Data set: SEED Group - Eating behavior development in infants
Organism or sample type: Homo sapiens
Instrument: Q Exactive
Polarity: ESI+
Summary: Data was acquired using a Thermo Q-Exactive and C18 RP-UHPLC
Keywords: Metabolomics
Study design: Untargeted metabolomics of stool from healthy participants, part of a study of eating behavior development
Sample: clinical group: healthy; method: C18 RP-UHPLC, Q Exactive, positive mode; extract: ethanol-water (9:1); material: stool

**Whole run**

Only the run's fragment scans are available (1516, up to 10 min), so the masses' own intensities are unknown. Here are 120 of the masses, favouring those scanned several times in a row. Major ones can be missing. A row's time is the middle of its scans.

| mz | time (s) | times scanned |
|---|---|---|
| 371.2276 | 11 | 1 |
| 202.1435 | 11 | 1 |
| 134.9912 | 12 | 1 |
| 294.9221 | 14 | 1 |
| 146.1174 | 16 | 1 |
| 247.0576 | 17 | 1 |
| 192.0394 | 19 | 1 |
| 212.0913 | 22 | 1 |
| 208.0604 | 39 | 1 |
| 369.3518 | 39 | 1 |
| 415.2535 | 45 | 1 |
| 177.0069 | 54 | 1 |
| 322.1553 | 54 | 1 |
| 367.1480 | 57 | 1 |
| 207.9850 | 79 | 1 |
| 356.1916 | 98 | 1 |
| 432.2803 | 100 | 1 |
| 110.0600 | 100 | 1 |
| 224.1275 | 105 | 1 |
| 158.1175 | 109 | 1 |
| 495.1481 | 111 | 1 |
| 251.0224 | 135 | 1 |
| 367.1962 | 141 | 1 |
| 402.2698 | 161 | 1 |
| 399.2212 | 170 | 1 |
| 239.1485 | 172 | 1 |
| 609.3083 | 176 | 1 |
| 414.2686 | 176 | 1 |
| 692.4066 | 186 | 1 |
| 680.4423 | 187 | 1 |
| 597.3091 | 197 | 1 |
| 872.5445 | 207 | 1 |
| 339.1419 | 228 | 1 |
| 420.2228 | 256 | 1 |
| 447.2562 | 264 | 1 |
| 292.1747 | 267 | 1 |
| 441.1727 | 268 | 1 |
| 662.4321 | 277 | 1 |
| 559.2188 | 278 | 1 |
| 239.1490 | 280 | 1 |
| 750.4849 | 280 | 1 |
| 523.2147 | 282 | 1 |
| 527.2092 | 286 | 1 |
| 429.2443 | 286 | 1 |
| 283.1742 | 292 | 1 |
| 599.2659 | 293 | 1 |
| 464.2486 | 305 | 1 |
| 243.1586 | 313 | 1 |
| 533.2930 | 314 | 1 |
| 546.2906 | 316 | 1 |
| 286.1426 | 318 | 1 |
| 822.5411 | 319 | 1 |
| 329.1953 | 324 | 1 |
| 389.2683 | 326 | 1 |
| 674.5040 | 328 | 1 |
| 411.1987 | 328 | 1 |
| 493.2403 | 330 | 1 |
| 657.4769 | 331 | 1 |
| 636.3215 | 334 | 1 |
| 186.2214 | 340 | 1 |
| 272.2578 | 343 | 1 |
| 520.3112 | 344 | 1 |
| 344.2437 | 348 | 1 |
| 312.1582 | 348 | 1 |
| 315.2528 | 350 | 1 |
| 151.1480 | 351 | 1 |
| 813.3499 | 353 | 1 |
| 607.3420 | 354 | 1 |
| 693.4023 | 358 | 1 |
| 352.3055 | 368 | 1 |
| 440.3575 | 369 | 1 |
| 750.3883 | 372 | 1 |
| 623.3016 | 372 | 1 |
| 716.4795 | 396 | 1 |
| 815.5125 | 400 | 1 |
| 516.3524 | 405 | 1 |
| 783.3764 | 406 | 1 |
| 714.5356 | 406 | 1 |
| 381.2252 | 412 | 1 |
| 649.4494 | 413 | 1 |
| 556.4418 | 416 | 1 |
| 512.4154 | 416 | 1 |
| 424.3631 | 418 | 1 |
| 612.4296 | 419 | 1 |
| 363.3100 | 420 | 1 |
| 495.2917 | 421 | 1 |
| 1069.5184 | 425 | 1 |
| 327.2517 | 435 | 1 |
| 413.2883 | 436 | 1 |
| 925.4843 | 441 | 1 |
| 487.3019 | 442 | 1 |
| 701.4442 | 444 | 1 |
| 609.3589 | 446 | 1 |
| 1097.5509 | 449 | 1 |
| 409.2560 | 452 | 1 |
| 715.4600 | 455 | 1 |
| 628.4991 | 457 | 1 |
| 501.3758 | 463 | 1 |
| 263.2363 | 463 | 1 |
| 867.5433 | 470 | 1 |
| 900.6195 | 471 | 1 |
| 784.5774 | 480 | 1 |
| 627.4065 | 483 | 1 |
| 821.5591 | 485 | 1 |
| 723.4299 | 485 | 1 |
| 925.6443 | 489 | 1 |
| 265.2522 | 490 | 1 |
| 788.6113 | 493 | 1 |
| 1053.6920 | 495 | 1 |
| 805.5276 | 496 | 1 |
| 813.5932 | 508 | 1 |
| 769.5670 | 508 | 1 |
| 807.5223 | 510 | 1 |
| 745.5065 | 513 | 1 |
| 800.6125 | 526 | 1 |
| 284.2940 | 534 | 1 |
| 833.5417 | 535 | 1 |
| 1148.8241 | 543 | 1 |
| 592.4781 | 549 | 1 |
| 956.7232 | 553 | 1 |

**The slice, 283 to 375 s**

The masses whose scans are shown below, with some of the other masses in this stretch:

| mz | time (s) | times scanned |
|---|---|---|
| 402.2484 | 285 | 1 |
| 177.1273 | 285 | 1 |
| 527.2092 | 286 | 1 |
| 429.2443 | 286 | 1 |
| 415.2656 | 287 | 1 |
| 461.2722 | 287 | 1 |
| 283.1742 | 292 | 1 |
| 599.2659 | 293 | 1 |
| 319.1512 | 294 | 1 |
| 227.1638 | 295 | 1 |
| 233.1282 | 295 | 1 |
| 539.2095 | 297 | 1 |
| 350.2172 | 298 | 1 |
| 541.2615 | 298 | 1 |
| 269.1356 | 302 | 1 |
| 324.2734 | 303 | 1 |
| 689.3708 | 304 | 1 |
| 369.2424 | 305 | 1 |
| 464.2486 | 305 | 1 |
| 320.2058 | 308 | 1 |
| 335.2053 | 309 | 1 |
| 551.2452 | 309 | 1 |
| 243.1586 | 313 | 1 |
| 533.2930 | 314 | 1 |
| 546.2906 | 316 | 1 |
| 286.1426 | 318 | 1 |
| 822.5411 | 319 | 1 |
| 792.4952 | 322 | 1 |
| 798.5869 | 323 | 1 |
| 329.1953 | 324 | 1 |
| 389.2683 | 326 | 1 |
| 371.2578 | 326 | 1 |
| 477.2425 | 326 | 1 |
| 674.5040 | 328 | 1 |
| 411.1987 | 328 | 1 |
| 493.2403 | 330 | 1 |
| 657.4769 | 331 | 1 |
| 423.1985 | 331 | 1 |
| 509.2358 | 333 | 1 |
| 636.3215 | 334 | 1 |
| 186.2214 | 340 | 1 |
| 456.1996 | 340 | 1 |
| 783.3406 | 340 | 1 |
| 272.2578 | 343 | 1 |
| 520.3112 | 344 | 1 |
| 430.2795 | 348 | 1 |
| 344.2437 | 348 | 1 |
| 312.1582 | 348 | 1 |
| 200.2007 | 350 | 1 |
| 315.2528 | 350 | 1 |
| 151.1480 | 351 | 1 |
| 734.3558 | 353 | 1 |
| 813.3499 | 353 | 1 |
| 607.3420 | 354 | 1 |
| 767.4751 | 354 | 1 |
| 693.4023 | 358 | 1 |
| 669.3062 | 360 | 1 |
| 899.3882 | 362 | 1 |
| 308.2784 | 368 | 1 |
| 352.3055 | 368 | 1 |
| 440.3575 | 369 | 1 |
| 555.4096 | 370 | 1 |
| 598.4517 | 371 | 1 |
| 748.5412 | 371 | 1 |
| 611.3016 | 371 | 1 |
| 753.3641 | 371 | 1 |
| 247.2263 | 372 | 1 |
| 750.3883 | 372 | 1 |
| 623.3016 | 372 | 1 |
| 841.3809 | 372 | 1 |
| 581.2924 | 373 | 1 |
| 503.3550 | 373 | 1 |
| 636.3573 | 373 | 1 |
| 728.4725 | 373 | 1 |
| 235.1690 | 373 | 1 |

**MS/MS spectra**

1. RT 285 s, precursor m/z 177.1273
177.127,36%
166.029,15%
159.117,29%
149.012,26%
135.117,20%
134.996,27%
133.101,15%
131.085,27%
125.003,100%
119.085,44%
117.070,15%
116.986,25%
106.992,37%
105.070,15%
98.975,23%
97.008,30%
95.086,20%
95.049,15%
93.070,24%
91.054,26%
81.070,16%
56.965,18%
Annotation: Ion formula C12H17O+; adduct and structure open.

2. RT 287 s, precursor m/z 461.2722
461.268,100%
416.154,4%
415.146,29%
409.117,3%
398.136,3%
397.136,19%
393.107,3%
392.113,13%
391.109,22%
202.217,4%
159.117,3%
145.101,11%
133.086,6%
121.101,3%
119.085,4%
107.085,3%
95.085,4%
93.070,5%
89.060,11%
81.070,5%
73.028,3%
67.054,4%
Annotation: By mass alone: 159.117 C12H15+, 145.101 C11H13+, 121.101 C9H13+, 119.085 C9H11+, 107.085 C8H11+, 95.085 C7H11+, 93.070 C7H9+, 89.060 C4H9O2+, 81.070 C6H9+, 73.028 C3H5O2+, 67.054 C5H7+. Often a marker: 89.060 (polyethylene glycol unit); isomers are possible.

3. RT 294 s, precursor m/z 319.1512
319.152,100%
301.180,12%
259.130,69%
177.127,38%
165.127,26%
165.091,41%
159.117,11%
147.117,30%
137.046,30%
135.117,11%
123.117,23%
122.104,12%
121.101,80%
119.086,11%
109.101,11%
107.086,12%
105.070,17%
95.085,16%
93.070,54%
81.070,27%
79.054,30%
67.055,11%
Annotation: Ion C16H24NaO5+, likely [M+Na]+ of C16H24O5; structure open.
Fragment ions:
- 67.055 = C5H7+
- 79.054 = C6H7+
- 81.070 = C6H9+
- 93.070 = C7H9+
- 95.085 = C7H11+
- 105.070 = C8H9+
- 107.086 = C8H11+
- 109.101 = C8H13+
- 119.086 = C9H11+
- 121.101 = C9H13+ loss of C7H11NaO5
- 123.117 = C9H15+ loss of C7H9NaO5
- 135.117 = C10H15+ loss of C6H9NaO5
- 147.117 = C11H15+ loss of C5H9NaO5
- 159.117 = C12H15+ loss of C4H9NaO5
- 165.091 = C10H13O2+ loss of C6H11NaO3
- 165.127 = C11H17O+ loss of C5H7NaO4
- 177.127 = C12H17O+ loss of C4H7NaO4
- 259.130 = C14H20NaO3+ loss of C2H4O2
- 319.152 = precursor

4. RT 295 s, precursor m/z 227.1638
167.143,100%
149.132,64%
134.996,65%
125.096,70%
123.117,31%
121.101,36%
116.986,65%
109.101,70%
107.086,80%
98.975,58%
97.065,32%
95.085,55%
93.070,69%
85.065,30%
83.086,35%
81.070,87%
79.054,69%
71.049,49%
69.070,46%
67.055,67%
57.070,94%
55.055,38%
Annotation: Mass differences fit C2H4O2 to 167.143. By mass alone: 149.132 C11H17+, 123.117 C9H15+, 121.101 C9H13+, 109.101 C8H13+, 107.086 C8H11+, 97.065 C6H9O+, 95.085 C7H11+, 93.070 C7H9+, 83.086 C6H11+, 81.070 C6H9+, 79.054 C6H7+, 71.049 C4H7O+, 69.070 C5H9+, 67.055 C5H7+, 57.070 C4H9+, 55.055 C4H7+.

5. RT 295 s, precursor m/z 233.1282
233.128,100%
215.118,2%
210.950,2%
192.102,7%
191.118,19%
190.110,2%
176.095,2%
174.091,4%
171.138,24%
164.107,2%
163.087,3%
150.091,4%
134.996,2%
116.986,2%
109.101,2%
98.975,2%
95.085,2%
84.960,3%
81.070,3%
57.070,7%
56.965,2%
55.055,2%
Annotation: Ion formula probably C13H17N2O2+.
Fragment ions:
- 55.055 = C4H7+ loss of C9H10N2O2
- 57.070 = C4H9+ loss of C9H8N2O2
- 81.070 = C6H9+ loss of C7H8N2O2
- 95.085 = C7H11+ loss of C6H6N2O2
- 109.101 = C8H13+ loss of C5H4N2O2
- 150.091 = C9H12NO+ loss of C4H5NO
- 163.087 = C9H11N2O+ loss of C4H6O
- 164.107 = C10H14NO+ loss of C3H3NO
- 174.091 = C11H12NO+ loss of C2H5NO
- 191.118 = C11H15N2O+ loss of C2H2O
- 192.102 = C11H14NO2+ loss of C2H3N
- 215.118 = C13H15N2O+ loss of H2O
- 233.128 = precursor

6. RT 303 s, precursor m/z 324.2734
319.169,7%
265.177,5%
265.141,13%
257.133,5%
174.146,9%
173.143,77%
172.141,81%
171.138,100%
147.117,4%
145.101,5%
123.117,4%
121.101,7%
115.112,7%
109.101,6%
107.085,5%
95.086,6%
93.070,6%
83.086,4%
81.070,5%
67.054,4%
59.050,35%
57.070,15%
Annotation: Ion formula C16H38NO5+; adduct and structure open. A better scan would help confirm this. Some main peaks are unassigned, so the spectrum may be mixed.

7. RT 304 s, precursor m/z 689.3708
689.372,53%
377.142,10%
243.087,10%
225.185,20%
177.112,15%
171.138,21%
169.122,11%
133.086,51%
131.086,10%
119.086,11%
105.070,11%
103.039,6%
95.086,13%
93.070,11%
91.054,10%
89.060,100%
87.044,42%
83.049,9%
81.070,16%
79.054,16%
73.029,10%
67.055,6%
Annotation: By mass alone: 171.138 C10H19O2+, 169.122 C10H17O2+, 131.086 C10H11+, 119.086 C9H11+, 105.070 C8H9+, 103.039 C4H7O3+, 95.086 C7H11+, 93.070 C7H9+, 91.054 C7H7+, 89.060 C4H9O2+, 87.044 C4H7O2+, 83.049 C5H7O+, 81.070 C6H9+, 79.054 C6H7+, 73.029 C3H5O2+, 67.055 C5H7+. Often a marker: 89.060 (polyethylene glycol unit); isomers are possible. Formula candidates: C34H57O14+, score 0.16.

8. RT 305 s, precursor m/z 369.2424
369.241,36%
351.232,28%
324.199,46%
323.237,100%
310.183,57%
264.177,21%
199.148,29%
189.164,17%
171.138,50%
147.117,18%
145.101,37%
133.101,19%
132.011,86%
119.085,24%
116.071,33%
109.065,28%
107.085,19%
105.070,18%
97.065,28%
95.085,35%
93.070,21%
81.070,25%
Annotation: Ion formula C24H33O3+; adduct and structure open. A better scan would help confirm this.
Fragment ions:
- 81.070 = C6H9+
- 93.070 = C7H9+
- 95.085 = C7H11+
- 97.065 = C6H9O+
- 105.070 = C8H9+
- 107.085 = C8H11+
- 109.065 = C7H9O+
- 119.085 = C9H11+
- 145.101 = C11H13+
- 147.117 = C11H15+
- 171.138 = C10H19O2+ loss of C14H14O
- 189.164 = C14H21+ loss of C10H12O3
- 199.148 = C15H19+ loss of C9H14O3
- 323.237 = C23H31O+ loss of CH2O2
- 351.232 = C24H31O2+ loss of H2O
- 369.241 = precursor
Ranked candidates for C24H34O4 [M+H-H2O]+:
- 12alpha-hydroxy-3-oxochola-4,6-dien-24-oate, CC(CCC(=O)O)C1CCC2C3C=CC4=CC(=O)CCC4(C)C3CC(O)C12C 19%
- CC(CCC(=O)O)C1CCC2C3C(=O)C=C4C=C(O)CCC4(C)C3CCC12C 5%
- other 76%

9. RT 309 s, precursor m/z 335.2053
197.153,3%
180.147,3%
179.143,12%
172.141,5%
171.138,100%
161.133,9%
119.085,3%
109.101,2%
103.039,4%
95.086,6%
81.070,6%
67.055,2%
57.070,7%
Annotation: Ion C16H31O7+, likely [M+H]+ of C16H30O7; structure open.
Fragment ions:
- 57.070 = C4H9+
- 81.070 = C6H9+
- 95.086 = C7H11+
- 161.133 = C12H17+
- 171.138 = C10H19O2+ loss of C6H12O5
- 179.143 = C12H19O+
Ranked candidates for C16H30O7 [M+H]+:
- CCCCC(CC)C(=O)OCCOCCOCCOCC(=O)O 38%
- other 62%

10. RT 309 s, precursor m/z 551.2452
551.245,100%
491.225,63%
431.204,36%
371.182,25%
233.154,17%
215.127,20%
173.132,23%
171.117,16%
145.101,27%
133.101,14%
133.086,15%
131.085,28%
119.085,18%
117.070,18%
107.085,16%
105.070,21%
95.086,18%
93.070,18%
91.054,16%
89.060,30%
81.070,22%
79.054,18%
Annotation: Ion formula probably C26H40NaO11+.
Fragment ions:
- 79.054 = C6H7+
- 81.070 = C6H9+
- 89.060 = C4H9O2+
- 91.054 = C7H7+
- 93.070 = C7H9+
- 95.086 = C7H11+
- 105.070 = C8H9+
- 107.085 = C8H11+
- 117.070 = C9H9+
- 119.085 = C9H11+
- 131.085 = C10H11+
- 145.101 = C11H13+
- 171.117 = C13H15+
- 173.132 = C13H17+
- 215.127 = C11H19O4+
- 233.154 = C15H21O2+
- 371.182 = C20H28NaO5+ loss of C6H12O6
- 431.204 = C22H32NaO7+ loss of C4H8O4
- 491.225 = C24H36NaO9+ loss of C2H4O2
- 551.245 = precursor

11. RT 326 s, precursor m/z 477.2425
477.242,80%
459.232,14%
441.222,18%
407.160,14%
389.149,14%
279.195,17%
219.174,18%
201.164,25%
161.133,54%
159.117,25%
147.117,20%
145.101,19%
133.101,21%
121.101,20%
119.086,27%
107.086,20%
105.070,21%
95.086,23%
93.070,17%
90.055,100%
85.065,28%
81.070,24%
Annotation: Mass differences fit H2O to 459.232, 2 H2O to 441.222. By mass alone: 161.133 C12H17+, 159.117 C12H15+, 147.117 C11H15+, 145.101 C11H13+, 121.101 C9H13+, 119.086 C9H11+, 107.086 C8H11+, 105.070 C8H9+, 95.086 C7H11+, 93.070 C7H9+, 90.055 C3H8NO2+, 85.065 C5H9O+, 81.070 C6H9+. Formula candidates: C21H37N2O10+, score 0.47; C25H37N2O5S+, score 0.09.

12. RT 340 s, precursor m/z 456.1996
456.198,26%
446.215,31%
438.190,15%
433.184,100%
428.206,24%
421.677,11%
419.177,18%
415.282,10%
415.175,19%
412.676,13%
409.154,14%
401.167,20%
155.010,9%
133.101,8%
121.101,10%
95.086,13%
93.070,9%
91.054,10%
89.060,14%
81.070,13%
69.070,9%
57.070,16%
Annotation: Mass differences fit H2O to 438.190, CO to 428.206. By mass alone: 121.101 C9H13+, 95.086 C7H11+, 93.070 C7H9+, 91.054 C7H7+, 89.060 C4H9O2+, 81.070 C6H9+, 69.070 C5H9+, 57.070 C4H9+.

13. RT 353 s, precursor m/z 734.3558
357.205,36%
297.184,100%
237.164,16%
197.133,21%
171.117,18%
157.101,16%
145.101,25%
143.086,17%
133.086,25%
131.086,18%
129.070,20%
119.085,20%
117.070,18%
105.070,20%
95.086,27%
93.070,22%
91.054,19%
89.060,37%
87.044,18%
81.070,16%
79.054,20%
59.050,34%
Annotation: By mass alone: 171.117 C13H15+, 157.101 C12H13+, 145.101 C11H13+, 143.086 C11H11+, 131.086 C10H11+, 129.070 C10H9+, 119.085 C9H11+, 117.070 C9H9+, 105.070 C8H9+, 95.086 C7H11+, 93.070 C7H9+, 91.054 C7H7+, 89.060 C4H9O2+, 87.044 C4H7O2+, 81.070 C6H9+, 79.054 C6H7+, 59.050 C3H7O+. Often a marker: 91.054 (benzyl or tropylium), 89.060 (polyethylene glycol unit); isomers are possible. Formula candidates: C34H56NO16+, score 0.33.

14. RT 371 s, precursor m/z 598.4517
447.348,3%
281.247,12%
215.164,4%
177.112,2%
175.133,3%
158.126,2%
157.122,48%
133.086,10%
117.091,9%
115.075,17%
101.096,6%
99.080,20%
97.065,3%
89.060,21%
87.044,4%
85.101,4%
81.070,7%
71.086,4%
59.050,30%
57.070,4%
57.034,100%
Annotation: Ion C30H64NO10+, likely [M+NH4]+ of C30H60O10; structure open.
Fragment ions:
- 57.034 = C3H5O+
- 59.050 = C3H7O+
- 71.086 = C5H11+
- 81.070 = C6H9+
- 89.060 = C4H9O2+
- 99.080 = C6H11O+
- 101.096 = C6H13O+
- 115.075 = C6H11O2+
- 117.091 = C6H13O2+
- 157.122 = C9H17O2+
- 215.164 = C12H23O3+
- 281.247 = C18H33O2+
Ranked candidates for C30H60O10 [M+NH4]+:
- C=CCOCC(C)OCC(C)OCC(C)OCC(C)OCC(C)OCC(C)OCC(C)OCC(C)OCC(C)O (in silico) 7%
- C=CCOC(C)COC(C)COC(C)COC(C)COC(C)COC(C)COC(C)COC(C)COC(C)CO (in silico) 4%
- other 89%

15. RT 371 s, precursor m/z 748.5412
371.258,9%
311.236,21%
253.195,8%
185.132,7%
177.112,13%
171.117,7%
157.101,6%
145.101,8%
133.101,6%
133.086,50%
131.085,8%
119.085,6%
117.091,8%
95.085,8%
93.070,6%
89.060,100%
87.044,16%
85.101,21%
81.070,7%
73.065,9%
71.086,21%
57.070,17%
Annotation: Ion C36H78NO14+, likely [M+NH4]+ of C36H74O14; structure open. Likely class: Organooxygen compounds.
Fragment ions:
- 57.070 = C4H9+
- 71.086 = C5H11+
- 73.065 = C4H9O+
- 81.070 = C6H9+
- 85.101 = C6H13+
- 87.044 = C4H7O2+
- 89.060 = C4H9O2+
- 93.070 = C7H9+
- 95.085 = C7H11+
- 117.091 = C6H13O2+
- 119.085 = C9H11+
- 131.085 = C10H11+
- 145.101 = C11H13+
- 157.101 = C12H13+
- 171.117 = C13H15+
- 177.112 = C8H17O4+
- 185.132 = C14H17+
- 253.195 = C19H25+
- 311.236 = C22H31O+
- 371.258 = C24H35O3+
Ranked candidates for C36H74O14 [M+NH4]+:
- CCCCCCCCCCOCCOCCOCCOCCOCCOCCOCCOCCOCCOCCOCCOCCOCCO 43%
- other 57%

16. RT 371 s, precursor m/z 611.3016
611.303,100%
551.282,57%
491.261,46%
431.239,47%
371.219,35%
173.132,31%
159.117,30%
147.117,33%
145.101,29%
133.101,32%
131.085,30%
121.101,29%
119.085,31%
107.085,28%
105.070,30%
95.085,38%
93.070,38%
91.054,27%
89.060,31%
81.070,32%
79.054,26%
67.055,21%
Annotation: Mass differences fit C2H4O2 to 551.282, C6H12O6 to 431.239. By mass alone: 173.132 C13H17+, 159.117 C12H15+, 147.117 C11H15+, 145.101 C11H13+, 131.085 C10H11+, 121.101 C9H13+, 119.085 C9H11+, 107.085 C8H11+, 105.070 C8H9+, 95.085 C7H11+, 93.070 C7H9+, 91.054 C7H7+, 89.060 C4H9O2+, 81.070 C6H9+, 79.054 C6H7+, 67.055 C5H7+. Often a marker: 91.054 (benzyl or tropylium), 89.060 (polyethylene glycol unit); isomers are possible. Formula candidates: C26H47N2O14+, score 0.18.

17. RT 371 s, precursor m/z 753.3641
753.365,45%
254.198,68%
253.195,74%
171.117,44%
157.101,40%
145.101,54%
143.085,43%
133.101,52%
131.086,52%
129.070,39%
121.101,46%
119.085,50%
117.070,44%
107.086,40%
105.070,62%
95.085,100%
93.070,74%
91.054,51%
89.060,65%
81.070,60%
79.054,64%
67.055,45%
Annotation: Formula candidates: C33H57N2O17+, score 0.77; C45H53O10+, score 0.18. If C33H57N2O17+: assigned product ions: 253.195 C19H25+, 171.117 C13H15+, 157.101 C12H13+, 145.101 C11H13+, 143.085 C11H11+, 131.086 C10H11+, 129.070 C10H9+, 121.101 C9H13+, 119.085 C9H11+, 117.070 C9H9+, 107.086 C8H11+, 105.070 C8H9+, 95.085 C7H11+, 93.070 C7H9+, 91.054 C7H7+, 89.060 C4H9O2+, 81.070 C6H9+, 79.054 C6H7+, 67.055 C5H7+.

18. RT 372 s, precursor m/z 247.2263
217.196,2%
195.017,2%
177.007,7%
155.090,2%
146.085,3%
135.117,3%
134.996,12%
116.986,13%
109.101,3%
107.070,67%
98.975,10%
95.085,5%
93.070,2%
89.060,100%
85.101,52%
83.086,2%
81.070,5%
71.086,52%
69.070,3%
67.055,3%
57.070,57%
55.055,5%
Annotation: [M+H]+ of C14H30O3; a weak lead is 2-(2-decoxyethoxy)ethanol, CCCCCCCCCCOCCOCCO or something close to it. Likely class: Organooxygen compounds.
Fragment ions:
- 55.055 = C4H7+
- 57.070 = C4H9+ loss of C10H22O3
- 71.086 = C5H11+ loss of C9H20O3
- 81.070 = C6H9+
- 85.101 = C6H13+ loss of C8H18O3
- 95.085 = C7H11+
- 107.070 = C4H11O3+ loss of C10H20

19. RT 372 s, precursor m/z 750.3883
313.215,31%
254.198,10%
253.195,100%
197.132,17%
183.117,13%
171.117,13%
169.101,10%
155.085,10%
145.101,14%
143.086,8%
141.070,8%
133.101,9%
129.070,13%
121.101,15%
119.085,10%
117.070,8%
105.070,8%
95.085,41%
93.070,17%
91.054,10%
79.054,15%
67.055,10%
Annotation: Formula candidates: C35H60NO16+, score 0.54. If right, neutral C35H56O16, [M+NH4]+. If C35H60NO16+: fragments: 313.215 C21H29O2+, 253.195 C19H25+, 197.132 C15H17+, 183.117 C14H15+, 171.117 C13H15+, 169.101 C13H13+, 155.085 C12H11+, 145.101 C11H13+, 143.086 C11H11+, 141.070 C11H9+, 129.070 C10H9+, 121.101 C9H13+, 119.085 C9H11+, 117.070 C9H9+, 105.070 C8H9+, 95.085 C7H11+, 93.070 C7H9+, 91.054 C7H7+, 79.054 C6H7+, 67.055 C5H7+.

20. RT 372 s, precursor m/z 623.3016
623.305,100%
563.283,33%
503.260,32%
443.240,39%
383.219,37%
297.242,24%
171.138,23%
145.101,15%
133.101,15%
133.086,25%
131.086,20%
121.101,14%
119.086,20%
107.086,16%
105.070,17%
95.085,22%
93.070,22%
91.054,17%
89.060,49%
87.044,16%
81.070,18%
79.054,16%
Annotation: Mass differences fit C2H4O2 to 563.283, C6H12O6 to 443.240. By mass alone: 171.138 C10H19O2+, 145.101 C11H13+, 131.086 C10H11+, 121.101 C9H13+, 119.086 C9H11+, 107.086 C8H11+, 105.070 C8H9+, 95.085 C7H11+, 93.070 C7H9+, 91.054 C7H7+, 89.060 C4H9O2+, 87.044 C4H7O2+, 81.070 C6H9+, 79.054 C6H7+. Often a marker: 91.054 (benzyl or tropylium), 89.060 (polyethylene glycol unit); isomers are possible. Formula candidates: C27H47N2O14+, score 0.23.

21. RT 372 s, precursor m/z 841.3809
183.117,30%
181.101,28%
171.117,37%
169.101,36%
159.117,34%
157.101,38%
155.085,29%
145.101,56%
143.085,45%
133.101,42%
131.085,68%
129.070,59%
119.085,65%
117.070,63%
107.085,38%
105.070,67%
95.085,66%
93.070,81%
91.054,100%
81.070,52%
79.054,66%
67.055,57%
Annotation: By mass alone: 171.117 C13H15+, 169.101 C13H13+, 159.117 C12H15+, 157.101 C12H13+, 155.085 C12H11+, 145.101 C11H13+, 143.085 C11H11+, 131.085 C10H11+, 129.070 C10H9+, 119.085 C9H11+, 117.070 C9H9+, 107.085 C8H11+, 105.070 C8H9+, 95.085 C7H11+, 93.070 C7H9+, 91.054 C7H7+, 81.070 C6H9+, 79.054 C6H7+, 67.055 C5H7+. Often a marker: 91.054 (benzyl or tropylium); isomers are possible.

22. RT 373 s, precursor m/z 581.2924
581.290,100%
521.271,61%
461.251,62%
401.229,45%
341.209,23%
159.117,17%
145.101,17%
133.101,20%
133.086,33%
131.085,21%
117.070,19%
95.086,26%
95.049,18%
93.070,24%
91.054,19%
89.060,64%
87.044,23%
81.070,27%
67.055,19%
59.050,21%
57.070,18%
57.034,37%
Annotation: Ion formula probably C28H46NaO11+. Another ion of the same compound would help confirm this.
Fragment ions:
- 57.034 = C3H5O+
- 57.070 = C4H9+
- 59.050 = C3H7O+
- 67.055 = C5H7+
- 81.070 = C6H9+
- 87.044 = C4H7O2+
- 89.060 = C4H9O2+
- 91.054 = C7H7+
- 93.070 = C7H9+
- 95.049 = C6H7O+
- 95.086 = C7H11+
- 117.070 = C9H9+
- 131.085 = C10H11+
- 145.101 = C11H13+
- 159.117 = C12H15+
- 341.209 = C20H30NaO3+
- 401.229 = C22H34NaO5+ loss of C6H12O6
- 521.271 = C26H42NaO9+ loss of C2H4O2
- 581.290 = precursor

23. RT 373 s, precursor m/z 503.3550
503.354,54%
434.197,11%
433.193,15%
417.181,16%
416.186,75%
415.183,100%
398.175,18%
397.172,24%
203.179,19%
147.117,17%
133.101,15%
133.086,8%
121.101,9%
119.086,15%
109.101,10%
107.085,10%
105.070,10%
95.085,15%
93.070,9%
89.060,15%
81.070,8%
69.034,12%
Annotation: Ion formula C25H52NaO8+; adduct and structure open. Another ion of the same compound would help confirm this. Some main peaks are unassigned, so the spectrum may be mixed.

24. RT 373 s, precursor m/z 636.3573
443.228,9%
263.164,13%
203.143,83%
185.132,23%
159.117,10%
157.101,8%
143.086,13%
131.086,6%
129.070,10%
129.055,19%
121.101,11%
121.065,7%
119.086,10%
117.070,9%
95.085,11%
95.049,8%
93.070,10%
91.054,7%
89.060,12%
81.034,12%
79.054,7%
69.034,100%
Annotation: Formula candidates: C30H54NO13+, score 0.71. If C30H54NO13+: peaks explained: 443.228 C22H35O9+, 263.164 C16H23O3+, 203.143 C14H19O+, 185.132 C14H17+, 159.117 C12H15+, 157.101 C12H13+, 143.086 C11H11+, 131.086 C10H11+, 129.070 C10H9+, 129.055 C6H9O3+, 121.101 C9H13+, 121.065 C8H9O+, 119.086 C9H11+, 117.070 C9H9+, 95.085 C7H11+, 95.049 C6H7O+, 93.070 C7H9+, 91.054 C7H7+, 89.060 C4H9O2+, 81.034 C5H5O+, 79.054 C6H7+, 69.034 C4H5O+.

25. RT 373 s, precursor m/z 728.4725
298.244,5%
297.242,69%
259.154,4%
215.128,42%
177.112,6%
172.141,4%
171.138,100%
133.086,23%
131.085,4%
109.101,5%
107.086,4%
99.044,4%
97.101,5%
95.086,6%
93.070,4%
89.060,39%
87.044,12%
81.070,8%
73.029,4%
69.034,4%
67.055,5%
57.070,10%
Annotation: Formula candidates: C42H66NO9+, score 0.52. If C42H66NO9+: assigned ions: 297.242 C18H33O3+, 259.154 C13H23O5+, 215.128 C11H19O4+, 171.138 C10H19O2+, 109.101 C8H13+, 97.101 C7H13+, 95.086 C7H11+, 87.044 C4H7O2+, 81.070 C6H9+, 67.055 C5H7+, 57.070 C4H9+.

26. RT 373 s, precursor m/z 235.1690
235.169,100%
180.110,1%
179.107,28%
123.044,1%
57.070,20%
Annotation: [M+H]+ of C15H22O2, probably 3,5-Ditert-butyl-4-hydroxybenzaldehyde, CC(C)(C)c1cc(C=O)cc(C(C)(C)C)c1O.
Fragment ions:
- 57.070 = C4H9+ from *C(C)(C)C
- 123.044 = C7H7O2+ loss of C8H16
- 179.107 = C11H15O2+ from *c1cc(C=O)cc(C(C)(C)C)c1O
- 235.169 = precursor
Ranked candidates for C15H22O2 [M+H]+:
- 3,5-Ditert-butyl-4-hydroxybenzaldehyde, CC(C)(C)c1cc(C=O)cc(C(C)(C)C)c1O 88%
- 3,5-Di-tert-butylsalicylaldehyde, CC(C)(C)c1cc(C=O)c(O)c(C(C)(C)C)c1 6%
- other 6%

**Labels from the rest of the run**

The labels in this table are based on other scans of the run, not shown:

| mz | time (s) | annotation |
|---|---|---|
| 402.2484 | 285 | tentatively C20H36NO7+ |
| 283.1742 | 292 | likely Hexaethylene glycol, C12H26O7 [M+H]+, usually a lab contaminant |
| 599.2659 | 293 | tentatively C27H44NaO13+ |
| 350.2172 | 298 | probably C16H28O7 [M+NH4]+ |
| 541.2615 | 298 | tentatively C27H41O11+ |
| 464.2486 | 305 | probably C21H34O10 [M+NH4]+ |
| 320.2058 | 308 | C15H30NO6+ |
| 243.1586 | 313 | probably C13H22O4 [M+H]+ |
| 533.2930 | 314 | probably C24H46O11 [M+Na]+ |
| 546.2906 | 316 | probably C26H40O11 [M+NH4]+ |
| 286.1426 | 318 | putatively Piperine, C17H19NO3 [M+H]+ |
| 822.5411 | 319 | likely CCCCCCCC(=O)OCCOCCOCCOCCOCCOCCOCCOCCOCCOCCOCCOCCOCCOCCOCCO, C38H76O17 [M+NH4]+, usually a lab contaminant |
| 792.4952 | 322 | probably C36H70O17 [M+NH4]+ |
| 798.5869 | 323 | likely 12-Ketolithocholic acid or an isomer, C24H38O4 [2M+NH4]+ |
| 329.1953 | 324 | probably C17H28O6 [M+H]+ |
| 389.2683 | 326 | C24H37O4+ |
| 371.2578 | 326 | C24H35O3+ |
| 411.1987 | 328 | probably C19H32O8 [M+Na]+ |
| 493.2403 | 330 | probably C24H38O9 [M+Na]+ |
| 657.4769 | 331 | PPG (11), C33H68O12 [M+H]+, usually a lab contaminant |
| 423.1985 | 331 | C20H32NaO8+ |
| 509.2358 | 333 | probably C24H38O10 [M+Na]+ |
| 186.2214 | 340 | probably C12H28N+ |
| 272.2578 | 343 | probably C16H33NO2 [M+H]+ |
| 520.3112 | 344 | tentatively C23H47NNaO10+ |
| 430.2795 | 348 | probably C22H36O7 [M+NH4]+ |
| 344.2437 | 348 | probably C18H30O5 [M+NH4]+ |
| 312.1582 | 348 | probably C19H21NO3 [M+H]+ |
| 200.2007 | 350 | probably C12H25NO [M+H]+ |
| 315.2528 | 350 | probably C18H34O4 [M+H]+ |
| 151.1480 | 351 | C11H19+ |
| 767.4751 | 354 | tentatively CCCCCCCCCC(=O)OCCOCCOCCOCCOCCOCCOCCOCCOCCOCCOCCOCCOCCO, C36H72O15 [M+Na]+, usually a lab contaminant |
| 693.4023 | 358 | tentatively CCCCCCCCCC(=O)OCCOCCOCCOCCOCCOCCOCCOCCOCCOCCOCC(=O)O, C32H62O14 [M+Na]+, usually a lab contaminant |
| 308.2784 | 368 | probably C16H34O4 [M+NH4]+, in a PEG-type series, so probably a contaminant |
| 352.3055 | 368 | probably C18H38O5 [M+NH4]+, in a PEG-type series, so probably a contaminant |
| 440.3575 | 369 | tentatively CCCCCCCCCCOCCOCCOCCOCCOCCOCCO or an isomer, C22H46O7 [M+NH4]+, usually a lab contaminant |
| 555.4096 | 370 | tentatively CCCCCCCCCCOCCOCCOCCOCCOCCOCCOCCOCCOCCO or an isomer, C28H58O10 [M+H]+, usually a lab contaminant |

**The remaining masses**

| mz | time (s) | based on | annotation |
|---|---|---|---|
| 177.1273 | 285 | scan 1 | probably C12H17O+ |
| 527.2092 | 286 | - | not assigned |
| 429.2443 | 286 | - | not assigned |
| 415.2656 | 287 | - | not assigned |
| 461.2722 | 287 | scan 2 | not assigned |
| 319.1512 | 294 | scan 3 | probably C16H24O5 [M+Na]+ |
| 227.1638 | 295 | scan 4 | not assigned |
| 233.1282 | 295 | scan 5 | tentatively C13H17N2O2+ |
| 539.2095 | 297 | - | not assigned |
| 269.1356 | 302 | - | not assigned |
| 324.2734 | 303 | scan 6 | probably C16H38NO5+ (the spectrum may be mixed) |
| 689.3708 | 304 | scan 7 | not assigned |
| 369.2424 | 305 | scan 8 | probably C24H33O3+ |
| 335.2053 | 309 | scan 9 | probably C16H30O7 [M+H]+ |
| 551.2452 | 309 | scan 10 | tentatively C26H40NaO11+ |
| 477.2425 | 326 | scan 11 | not assigned |
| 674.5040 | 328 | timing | probably [M+NH4]+ of the molecule that gives 657.4769 (PPG (11)), usually a lab contaminant |
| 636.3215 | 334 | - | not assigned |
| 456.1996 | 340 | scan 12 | not assigned |
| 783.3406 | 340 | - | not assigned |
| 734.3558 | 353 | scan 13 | not assigned |
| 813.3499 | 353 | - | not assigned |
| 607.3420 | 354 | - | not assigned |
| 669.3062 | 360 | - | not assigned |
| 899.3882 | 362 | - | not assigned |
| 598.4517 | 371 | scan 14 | probably C30H60O10 [M+NH4]+ |
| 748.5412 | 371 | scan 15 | probably C36H74O14 [M+NH4]+, in a PEG-type series, so probably a contaminant |
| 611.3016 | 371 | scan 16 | not assigned |
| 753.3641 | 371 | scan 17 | not assigned |
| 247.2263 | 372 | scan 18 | tentatively 2-(2-decoxyethoxy)ethanol or an isomer, C14H30O3 [M+H]+, usually a lab contaminant |
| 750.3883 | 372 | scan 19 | not assigned |
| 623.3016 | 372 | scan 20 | not assigned |
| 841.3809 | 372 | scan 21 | not assigned |
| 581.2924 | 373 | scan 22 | tentatively C28H46NaO11+ |
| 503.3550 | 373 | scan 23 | probably C25H52NaO8+ (the spectrum may be mixed) |
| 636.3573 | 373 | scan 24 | not assigned |
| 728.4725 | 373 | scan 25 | not assigned |
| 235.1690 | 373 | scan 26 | likely 3,5-Ditert-butyl-4-hydroxybenzaldehyde, C15H22O2 [M+H]+, usually a lab contaminant |

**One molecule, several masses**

- At 331 s, 2 masses probably come from one molecule, PPG (11) (C33H68O12), usually a lab contaminant: 657.4769 [M+H]+ and 674.5040 [M+NH4]+.